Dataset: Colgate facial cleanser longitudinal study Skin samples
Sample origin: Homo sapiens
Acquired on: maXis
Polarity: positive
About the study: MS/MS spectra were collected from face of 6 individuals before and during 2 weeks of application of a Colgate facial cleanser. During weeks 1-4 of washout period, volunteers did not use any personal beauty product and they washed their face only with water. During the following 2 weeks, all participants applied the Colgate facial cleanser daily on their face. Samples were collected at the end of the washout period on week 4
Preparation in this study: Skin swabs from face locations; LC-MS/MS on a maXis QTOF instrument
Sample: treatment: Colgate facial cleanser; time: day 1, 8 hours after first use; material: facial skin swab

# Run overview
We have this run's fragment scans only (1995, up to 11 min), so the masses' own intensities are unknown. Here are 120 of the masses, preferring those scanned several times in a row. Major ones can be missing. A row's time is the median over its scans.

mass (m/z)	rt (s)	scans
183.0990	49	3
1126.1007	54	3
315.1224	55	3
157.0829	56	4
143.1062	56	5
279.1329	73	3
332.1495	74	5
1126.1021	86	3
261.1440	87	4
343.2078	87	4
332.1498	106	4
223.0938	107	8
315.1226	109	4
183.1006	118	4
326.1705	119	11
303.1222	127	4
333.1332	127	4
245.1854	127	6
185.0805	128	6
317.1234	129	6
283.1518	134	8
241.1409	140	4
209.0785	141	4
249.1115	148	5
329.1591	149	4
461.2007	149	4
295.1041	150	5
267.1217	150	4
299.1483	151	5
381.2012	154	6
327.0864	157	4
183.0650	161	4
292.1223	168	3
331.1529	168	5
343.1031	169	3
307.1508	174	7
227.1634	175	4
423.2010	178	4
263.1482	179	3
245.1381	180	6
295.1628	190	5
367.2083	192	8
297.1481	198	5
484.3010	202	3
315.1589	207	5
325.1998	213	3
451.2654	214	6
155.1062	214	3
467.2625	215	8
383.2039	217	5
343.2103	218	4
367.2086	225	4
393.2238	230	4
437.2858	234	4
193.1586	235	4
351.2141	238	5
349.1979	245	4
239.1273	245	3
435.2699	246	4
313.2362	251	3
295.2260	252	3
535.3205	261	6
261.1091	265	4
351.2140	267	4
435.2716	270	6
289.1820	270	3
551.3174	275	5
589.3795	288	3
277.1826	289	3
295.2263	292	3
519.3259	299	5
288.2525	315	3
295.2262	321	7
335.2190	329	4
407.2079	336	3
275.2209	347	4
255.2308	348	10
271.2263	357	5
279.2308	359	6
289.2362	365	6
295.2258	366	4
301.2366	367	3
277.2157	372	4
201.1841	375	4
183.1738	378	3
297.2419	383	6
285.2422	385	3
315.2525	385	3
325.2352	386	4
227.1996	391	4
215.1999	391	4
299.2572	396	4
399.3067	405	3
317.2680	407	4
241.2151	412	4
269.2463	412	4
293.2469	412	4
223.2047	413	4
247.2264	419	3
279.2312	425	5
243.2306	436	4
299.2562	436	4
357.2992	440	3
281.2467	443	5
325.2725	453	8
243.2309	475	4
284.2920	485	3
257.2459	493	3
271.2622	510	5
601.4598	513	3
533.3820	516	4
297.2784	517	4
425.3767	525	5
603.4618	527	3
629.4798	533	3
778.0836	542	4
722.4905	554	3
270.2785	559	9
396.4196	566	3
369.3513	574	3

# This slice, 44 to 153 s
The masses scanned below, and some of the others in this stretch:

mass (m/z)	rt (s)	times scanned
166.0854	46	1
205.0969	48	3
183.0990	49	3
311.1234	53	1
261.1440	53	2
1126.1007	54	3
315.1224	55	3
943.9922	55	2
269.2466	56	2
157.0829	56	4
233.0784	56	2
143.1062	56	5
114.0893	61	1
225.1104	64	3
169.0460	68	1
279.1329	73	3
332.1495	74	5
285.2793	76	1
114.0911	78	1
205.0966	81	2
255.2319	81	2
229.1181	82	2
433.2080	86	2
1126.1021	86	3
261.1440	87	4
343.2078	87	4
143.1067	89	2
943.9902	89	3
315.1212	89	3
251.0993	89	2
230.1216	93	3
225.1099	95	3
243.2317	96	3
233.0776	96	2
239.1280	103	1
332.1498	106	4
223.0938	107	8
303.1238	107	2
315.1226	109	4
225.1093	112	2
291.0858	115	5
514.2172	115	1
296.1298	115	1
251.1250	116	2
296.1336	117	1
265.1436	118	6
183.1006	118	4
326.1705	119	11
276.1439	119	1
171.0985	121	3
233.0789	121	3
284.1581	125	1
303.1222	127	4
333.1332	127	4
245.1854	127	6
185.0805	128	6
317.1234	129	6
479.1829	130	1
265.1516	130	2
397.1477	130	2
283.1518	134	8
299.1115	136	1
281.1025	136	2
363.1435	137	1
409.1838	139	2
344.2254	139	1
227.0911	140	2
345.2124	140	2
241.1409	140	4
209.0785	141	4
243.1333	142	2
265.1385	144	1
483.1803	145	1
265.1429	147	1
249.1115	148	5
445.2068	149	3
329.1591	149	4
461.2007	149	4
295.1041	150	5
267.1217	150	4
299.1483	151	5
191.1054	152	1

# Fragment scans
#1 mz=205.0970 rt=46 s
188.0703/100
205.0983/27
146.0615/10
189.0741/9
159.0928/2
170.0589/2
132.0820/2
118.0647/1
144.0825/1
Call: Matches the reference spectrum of Tryptophan. Formula C11H12N2O2, ion [M+H]+, structure NC(Cc1c[nH]c2ccccc12)C(=O)O. The isomer O=C(O)CNCc1c[nH]c2ccccc12 fits about as well.
Peak formulas, by exact mass:
  118.0647 = C8H8N+
  159.0928 = C10H11N2+
  170.0589 = C11H8NO+
  188.0703 = C11H10NO2+
  205.0983 = precursor

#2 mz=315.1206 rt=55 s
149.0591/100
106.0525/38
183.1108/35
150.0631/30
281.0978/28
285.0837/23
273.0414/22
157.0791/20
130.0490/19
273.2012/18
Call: Ion formula probably C18H19O5+. A better scan would help confirm this. Some main peaks are unassigned, so the spectrum may be mixed.

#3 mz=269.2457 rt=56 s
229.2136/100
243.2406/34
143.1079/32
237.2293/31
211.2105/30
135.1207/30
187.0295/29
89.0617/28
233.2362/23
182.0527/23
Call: Not annotated.

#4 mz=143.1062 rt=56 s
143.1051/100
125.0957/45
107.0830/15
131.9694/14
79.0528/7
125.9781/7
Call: Tentatively gamma-Octanolactone, CCCCC1CCC(=O)O1 or a related isomer (C8H14O2, [M+H]+). (p = 0.53).
Peak formulas, by exact mass:
  79.0528 = C6H7+
  125.0957 = C8H13O+
  143.1051 = precursor
Possible structures for C8H14O2 [M+H]+ (probability):
  gamma-Octanolactone, CCCCC1CCC(=O)O1 (0.43)
  2-ethyl-2-methyloxan-3-one, CCC1(C)OCCCC1=O (0.05)
  1-(2-oxabicyclo[2.2.1]heptan-1-yl)ethanol, CC(O)C12CCC(CO1)C2 (0.03)
  none of these (0.49)

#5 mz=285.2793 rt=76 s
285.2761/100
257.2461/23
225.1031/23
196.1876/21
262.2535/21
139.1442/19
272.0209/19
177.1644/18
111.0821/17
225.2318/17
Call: Ion formula probably C18H37O2+.

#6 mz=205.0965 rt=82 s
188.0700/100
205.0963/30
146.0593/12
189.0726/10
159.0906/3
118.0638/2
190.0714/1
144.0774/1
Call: Composition C11H13N2O2+; not identified further. (p = 1.00).
Peak formulas, by exact mass:
  146.0593 = C9H8NO+
  188.0700 = C11H10NO2+
  205.0963 = precursor

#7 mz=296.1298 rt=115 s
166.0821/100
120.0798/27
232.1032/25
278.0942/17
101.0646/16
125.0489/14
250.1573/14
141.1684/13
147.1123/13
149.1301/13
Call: Ion formula probably C15H22NO3S+. A better scan would help confirm this.

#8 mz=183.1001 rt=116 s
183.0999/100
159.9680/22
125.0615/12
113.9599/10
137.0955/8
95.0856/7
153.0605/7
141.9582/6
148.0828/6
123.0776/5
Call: Composition C10H15O3+; not identified further. A better scan would help confirm this.

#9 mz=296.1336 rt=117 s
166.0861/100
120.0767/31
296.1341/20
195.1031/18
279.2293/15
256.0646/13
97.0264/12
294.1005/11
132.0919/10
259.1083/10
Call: Ion C15H22NO3S+, likely [M+H]+ of C15H21NO3S; structure open. A better scan would help confirm this. (p = 0.72).
Peak formulas, by exact mass:
  166.0861 = C9H12NO2+
  296.1341 = precursor
Possible structures for C15H21NO3S [M+H]+ (probability):
  2-(5-methylsulfanylpentanoylamino)-3-phenylpropanoic acid, CSCCCCC(=O)NC(Cc1ccccc1)C(=O)O (0.22)
  none of these (0.78)

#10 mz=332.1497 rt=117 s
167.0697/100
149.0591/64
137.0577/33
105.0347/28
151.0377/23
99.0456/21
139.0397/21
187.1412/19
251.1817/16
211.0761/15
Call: Ion formula probably C18H22NO5+. (p = 0.64).
Peak formulas, by exact mass:
  139.0397 = C7H7O3+
  149.0591 = C9H9O2+
  151.0377 = C8H7O3+
  167.0697 = C9H11O3+
  211.0761 = C14H11O2+

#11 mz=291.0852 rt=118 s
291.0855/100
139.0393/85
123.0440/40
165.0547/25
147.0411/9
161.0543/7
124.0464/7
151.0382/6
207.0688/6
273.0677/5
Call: Composition C15H15O6+; not identified further. A better scan would help confirm this. (p = 0.98).
Peak formulas, by exact mass:
  123.0440 = C7H7O2+
  139.0393 = C7H7O3+
  151.0382 = C8H7O3+
  165.0547 = C9H9O3+
  291.0855 = precursor
Possible structures for C15H14O6 [M+H]+ (probability):
  epicatechin, Oc1cc(O)c2c(c1)OC(c1ccc(O)c(O)c1)C(O)C2 (0.23)
  2-(2,3-dihydroxyphenyl)-3,4-dihydro-2H-chromene-3,5,7-triol, Oc1cc(O)c2c(c1)OC(c1cccc(O)c1O)C(O)C2 (0.06)
  3`,4,4`,5,7-Pentahydroxyflavan, Oc1cc(O)c2c(c1)OC(c1ccc(O)c(O)c1)CC2O (0.04)
  none of these (0.67)

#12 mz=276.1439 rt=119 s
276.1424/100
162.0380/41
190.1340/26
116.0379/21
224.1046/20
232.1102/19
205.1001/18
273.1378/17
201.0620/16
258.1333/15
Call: Ion formula probably C12H22NO6+. This spectrum alone may not be enough to confirm it. Some main peaks are unassigned, so the spectrum may be mixed.

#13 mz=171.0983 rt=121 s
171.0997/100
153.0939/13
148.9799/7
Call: Ion formula probably C7H16NaO3+. A better scan would help confirm this.

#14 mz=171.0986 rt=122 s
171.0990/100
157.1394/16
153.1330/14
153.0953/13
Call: Ion formula probably C7H16NaO3+. A better scan would help confirm this.

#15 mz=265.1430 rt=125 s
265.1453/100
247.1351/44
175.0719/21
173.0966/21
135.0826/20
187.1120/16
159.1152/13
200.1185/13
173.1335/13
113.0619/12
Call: Ion C15H21O4+, likely [M+H]+ of C15H20O4; structure open.

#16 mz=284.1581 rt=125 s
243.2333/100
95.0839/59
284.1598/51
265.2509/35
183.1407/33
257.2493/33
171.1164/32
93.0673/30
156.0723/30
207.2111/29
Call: Unassigned.

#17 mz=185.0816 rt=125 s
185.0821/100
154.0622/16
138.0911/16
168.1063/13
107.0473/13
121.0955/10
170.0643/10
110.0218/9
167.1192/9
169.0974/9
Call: Composition C9H13O4+; not identified further. A better scan would help confirm this.

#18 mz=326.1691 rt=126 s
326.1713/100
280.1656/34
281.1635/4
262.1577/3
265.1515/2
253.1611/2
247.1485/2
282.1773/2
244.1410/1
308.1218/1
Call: Mass differences fit CH2O2 to 280.1656. Ranked ion formulas (unconfirmed): C15H24N3O5+ 0.32.

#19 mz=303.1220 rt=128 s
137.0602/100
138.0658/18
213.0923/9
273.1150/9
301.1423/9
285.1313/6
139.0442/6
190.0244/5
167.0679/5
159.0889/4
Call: Ion C17H19O5+, likely [M+H]+ of C17H18O5; structure open. (p = 0.83).
Peak formulas, by exact mass:
  137.0602 = C8H9O2+
  213.0923 = C14H13O2+

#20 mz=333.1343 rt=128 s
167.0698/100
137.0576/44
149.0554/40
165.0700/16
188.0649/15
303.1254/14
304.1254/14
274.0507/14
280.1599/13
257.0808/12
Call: Composition C18H21O6+; not identified further. A better scan would help confirm this. Some main peaks are unassigned, so the spectrum may be mixed.

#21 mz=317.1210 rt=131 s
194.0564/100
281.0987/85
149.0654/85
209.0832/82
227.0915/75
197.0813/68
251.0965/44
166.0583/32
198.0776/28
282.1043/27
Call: Ion formula probably C14H21O8+. A better scan would help confirm this. Some main peaks are unassigned, so the spectrum may be mixed.

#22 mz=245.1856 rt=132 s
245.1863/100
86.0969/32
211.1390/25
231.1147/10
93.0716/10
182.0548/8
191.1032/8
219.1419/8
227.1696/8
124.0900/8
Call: Composition C12H25N2O3+; not identified further. A better scan would help confirm this.

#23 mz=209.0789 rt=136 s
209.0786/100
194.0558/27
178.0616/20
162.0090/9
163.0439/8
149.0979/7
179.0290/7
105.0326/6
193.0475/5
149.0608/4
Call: Composition C11H13O4+; not identified further. A better scan would help confirm this. (p = 0.91).
Peak formulas, by exact mass:
  105.0326 = C7H5O+
  209.0786 = precursor
Possible structures for C11H12O4 [M+H]+ (probability):
  6,7-dimethoxy-2-methyl-1-benzofuran-4-ol, COc1cc(O)c2cc(C)oc2c1OC (0.05)
  4,6-dimethoxy-5-methyl-1-benzofuran-3-one, COc1cc2c(c(OC)c1C)C(=O)CO2 (0.04)
  5,6-dimethoxy-7-methyl-3H-1-benzofuran-2-one, COc1cc2c(c(C)c1OC)OC(=O)C2 (0.04)
  4,6-dimethoxy-2-methyl-1-benzofuran-3-one, COc1cc(OC)c2c(c1)OC(C)C2=O (0.03)
  none of these (0.84)

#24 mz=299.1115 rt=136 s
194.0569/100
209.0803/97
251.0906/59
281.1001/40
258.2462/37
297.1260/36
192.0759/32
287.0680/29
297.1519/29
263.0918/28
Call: Ion formula probably C14H19O7+. Some main peaks are unassigned, so the spectrum may be mixed.

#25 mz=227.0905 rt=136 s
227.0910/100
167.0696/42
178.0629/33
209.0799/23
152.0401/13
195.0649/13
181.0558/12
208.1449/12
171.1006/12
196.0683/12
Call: Ion C11H15O5+, likely [M+H]+ of C11H14O5; structure open.

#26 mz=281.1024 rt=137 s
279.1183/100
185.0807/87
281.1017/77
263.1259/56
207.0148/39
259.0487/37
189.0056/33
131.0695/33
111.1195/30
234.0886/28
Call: Ion formula probably C14H17O6+. A better scan would help confirm this. Some main peaks are unassigned, so the spectrum may be mixed.

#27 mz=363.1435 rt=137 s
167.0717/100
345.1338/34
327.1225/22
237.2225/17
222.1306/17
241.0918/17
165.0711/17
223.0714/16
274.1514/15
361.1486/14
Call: Ion formula probably C19H23O7+. Some main peaks are unassigned, so the spectrum may be mixed.

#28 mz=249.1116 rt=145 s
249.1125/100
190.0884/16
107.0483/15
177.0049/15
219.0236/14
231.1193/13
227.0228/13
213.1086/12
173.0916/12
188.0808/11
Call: Ion formula probably C14H17O4+. A better scan would help confirm this.

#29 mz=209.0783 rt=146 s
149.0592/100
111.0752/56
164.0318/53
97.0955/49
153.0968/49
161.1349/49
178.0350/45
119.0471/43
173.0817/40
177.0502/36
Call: Ion formula probably C9H14NaO4+. A better scan would help confirm this.

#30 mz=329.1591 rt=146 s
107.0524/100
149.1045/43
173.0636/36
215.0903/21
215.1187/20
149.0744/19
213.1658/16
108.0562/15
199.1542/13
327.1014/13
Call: Composition C16H25O7+; not identified further. A better scan would help confirm this. Some main peaks are unassigned, so the spectrum may be mixed.

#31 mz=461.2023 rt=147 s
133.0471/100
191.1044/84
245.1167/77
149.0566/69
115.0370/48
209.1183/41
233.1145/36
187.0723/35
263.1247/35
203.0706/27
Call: Composition C21H33O11+; not identified further. A better scan would help confirm this. Some main peaks are unassigned, so the spectrum may be mixed.

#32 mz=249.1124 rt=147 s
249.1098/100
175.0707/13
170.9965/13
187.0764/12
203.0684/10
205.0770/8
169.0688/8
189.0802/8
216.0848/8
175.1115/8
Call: Composition C14H17O4+; not identified further. A better scan would help confirm this.

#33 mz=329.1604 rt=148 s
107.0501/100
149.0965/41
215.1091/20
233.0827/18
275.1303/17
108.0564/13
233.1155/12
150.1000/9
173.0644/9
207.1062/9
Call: Ion C16H25O7+, likely [M+H]+ of C16H24O7; structure open. A better scan would help confirm this. (p = 0.81).
Peak formulas, by exact mass:
  107.0501 = C7H7O+
  149.0965 = C10H13O+
  233.1155 = C14H17O3+
Possible structures for C16H24O7 [M+H]+ (probability):
  Rhododendrin, CC(CCc1ccc(O)cc1)OC1OC(CO)C(O)C(O)C1O (0.23)
  CC(O)CCc1ccc(OC2OC(CO)C(O)C(O)C2O)cc1 (0.15)
  none of these (0.62)

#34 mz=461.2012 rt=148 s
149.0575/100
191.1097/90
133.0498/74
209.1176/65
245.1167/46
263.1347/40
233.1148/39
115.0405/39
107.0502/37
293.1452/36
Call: Composition C21H33O11+; not identified further. Some main peaks are unassigned, so the spectrum may be mixed.

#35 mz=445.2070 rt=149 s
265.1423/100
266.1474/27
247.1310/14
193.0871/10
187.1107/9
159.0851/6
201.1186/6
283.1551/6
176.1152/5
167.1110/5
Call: Ion C21H33O10+, likely [M+H]+ of C21H32O10; structure open. (p = 0.87).
Peak formulas, by exact mass:
  187.1107 = C13H15O+
  193.0871 = C11H13O3+
  247.1310 = C15H19O3+
  265.1423 = C15H21O4+
  283.1551 = C15H23O5+
Possible structures for C21H32O10 [M+H]+ (probability):
  dihydrophaseic acid 4-O-glucoside, CC(C=CC1(O)C2(C)COC1(C)CC(OC1OC(CO)C(O)C(O)C1O)C2)=CC(=O)O (0.21)
  none of these (0.79)

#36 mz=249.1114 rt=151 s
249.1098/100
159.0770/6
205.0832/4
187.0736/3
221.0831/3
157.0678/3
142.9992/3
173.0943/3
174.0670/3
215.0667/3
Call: Ion formula probably C14H17O4+.

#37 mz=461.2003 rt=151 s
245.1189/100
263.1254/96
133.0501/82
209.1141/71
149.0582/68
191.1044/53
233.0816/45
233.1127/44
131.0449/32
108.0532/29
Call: Composition C21H33O11+; not identified further. Some main peaks are unassigned, so the spectrum may be mixed.

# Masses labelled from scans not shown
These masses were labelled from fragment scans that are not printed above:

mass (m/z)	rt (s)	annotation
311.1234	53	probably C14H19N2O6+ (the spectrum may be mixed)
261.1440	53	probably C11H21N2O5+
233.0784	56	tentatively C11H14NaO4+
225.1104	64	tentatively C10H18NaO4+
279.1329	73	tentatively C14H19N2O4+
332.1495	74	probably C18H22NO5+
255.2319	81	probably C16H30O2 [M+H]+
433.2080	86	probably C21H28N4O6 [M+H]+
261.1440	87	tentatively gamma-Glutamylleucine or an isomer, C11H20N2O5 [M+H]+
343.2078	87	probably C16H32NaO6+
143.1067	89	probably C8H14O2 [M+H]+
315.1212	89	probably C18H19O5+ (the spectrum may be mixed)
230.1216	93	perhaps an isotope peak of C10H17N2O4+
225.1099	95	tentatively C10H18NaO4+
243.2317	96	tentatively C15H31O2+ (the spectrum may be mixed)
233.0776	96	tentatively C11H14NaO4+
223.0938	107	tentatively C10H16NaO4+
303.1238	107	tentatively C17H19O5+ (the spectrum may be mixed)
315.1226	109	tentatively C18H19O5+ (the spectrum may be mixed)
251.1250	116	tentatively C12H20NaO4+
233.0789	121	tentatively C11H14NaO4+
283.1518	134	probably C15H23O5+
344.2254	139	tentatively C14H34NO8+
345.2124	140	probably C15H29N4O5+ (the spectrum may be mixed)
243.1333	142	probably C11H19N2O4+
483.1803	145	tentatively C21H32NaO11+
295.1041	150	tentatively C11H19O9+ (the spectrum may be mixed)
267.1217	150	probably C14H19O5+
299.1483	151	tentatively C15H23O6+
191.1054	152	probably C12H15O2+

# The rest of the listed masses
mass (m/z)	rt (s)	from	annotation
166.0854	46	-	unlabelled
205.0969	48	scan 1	putatively Tryptophan or an isomer, C11H12N2O2 [M+H]+
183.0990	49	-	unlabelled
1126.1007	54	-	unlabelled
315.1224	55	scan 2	tentatively C18H19O5+ (the spectrum may be mixed)
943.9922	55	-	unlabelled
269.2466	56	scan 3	unlabelled
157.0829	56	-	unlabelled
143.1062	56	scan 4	tentatively gamma-Octanolactone or an isomer, C8H14O2 [M+H]+
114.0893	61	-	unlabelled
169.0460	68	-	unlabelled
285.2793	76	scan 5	tentatively C18H37O2+
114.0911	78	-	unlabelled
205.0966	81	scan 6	C11H13N2O2+
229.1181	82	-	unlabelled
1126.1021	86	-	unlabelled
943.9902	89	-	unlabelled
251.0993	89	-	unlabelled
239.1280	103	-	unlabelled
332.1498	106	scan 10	tentatively C18H22NO5+
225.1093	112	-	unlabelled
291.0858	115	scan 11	probably C15H15O6+
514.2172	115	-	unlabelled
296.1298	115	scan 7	tentatively C15H22NO3S+
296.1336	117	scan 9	probably C15H21NO3S [M+H]+
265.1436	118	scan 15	probably C15H20O4 [M+H]+
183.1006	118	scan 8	probably C10H15O3+
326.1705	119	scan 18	unlabelled
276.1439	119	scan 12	tentatively C12H22NO6+ (the spectrum may be mixed)
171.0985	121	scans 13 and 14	tentatively C7H16NaO3+
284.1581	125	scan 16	unlabelled
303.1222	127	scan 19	probably C17H18O5 [M+H]+
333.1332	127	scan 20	probably C18H21O6+ (the spectrum may be mixed)
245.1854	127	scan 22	probably C12H25N2O3+
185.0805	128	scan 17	probably C9H13O4+
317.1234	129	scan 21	tentatively C14H21O8+ (the spectrum may be mixed)
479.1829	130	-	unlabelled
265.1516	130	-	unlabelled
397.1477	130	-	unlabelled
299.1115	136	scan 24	tentatively C14H19O7+ (the spectrum may be mixed)
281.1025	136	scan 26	tentatively C14H17O6+ (the spectrum may be mixed)
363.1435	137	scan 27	tentatively C19H23O7+ (the spectrum may be mixed)
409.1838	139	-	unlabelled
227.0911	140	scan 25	probably C11H14O5 [M+H]+
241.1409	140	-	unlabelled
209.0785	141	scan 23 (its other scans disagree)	probably C11H13O4+
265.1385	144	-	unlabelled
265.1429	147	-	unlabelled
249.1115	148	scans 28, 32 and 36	tentatively C14H17O4+
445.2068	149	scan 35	probably C21H32O10 [M+H]+
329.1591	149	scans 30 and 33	probably C16H24O7 [M+H]+
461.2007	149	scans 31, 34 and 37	probably C21H33O11+ (the spectrum may be mixed)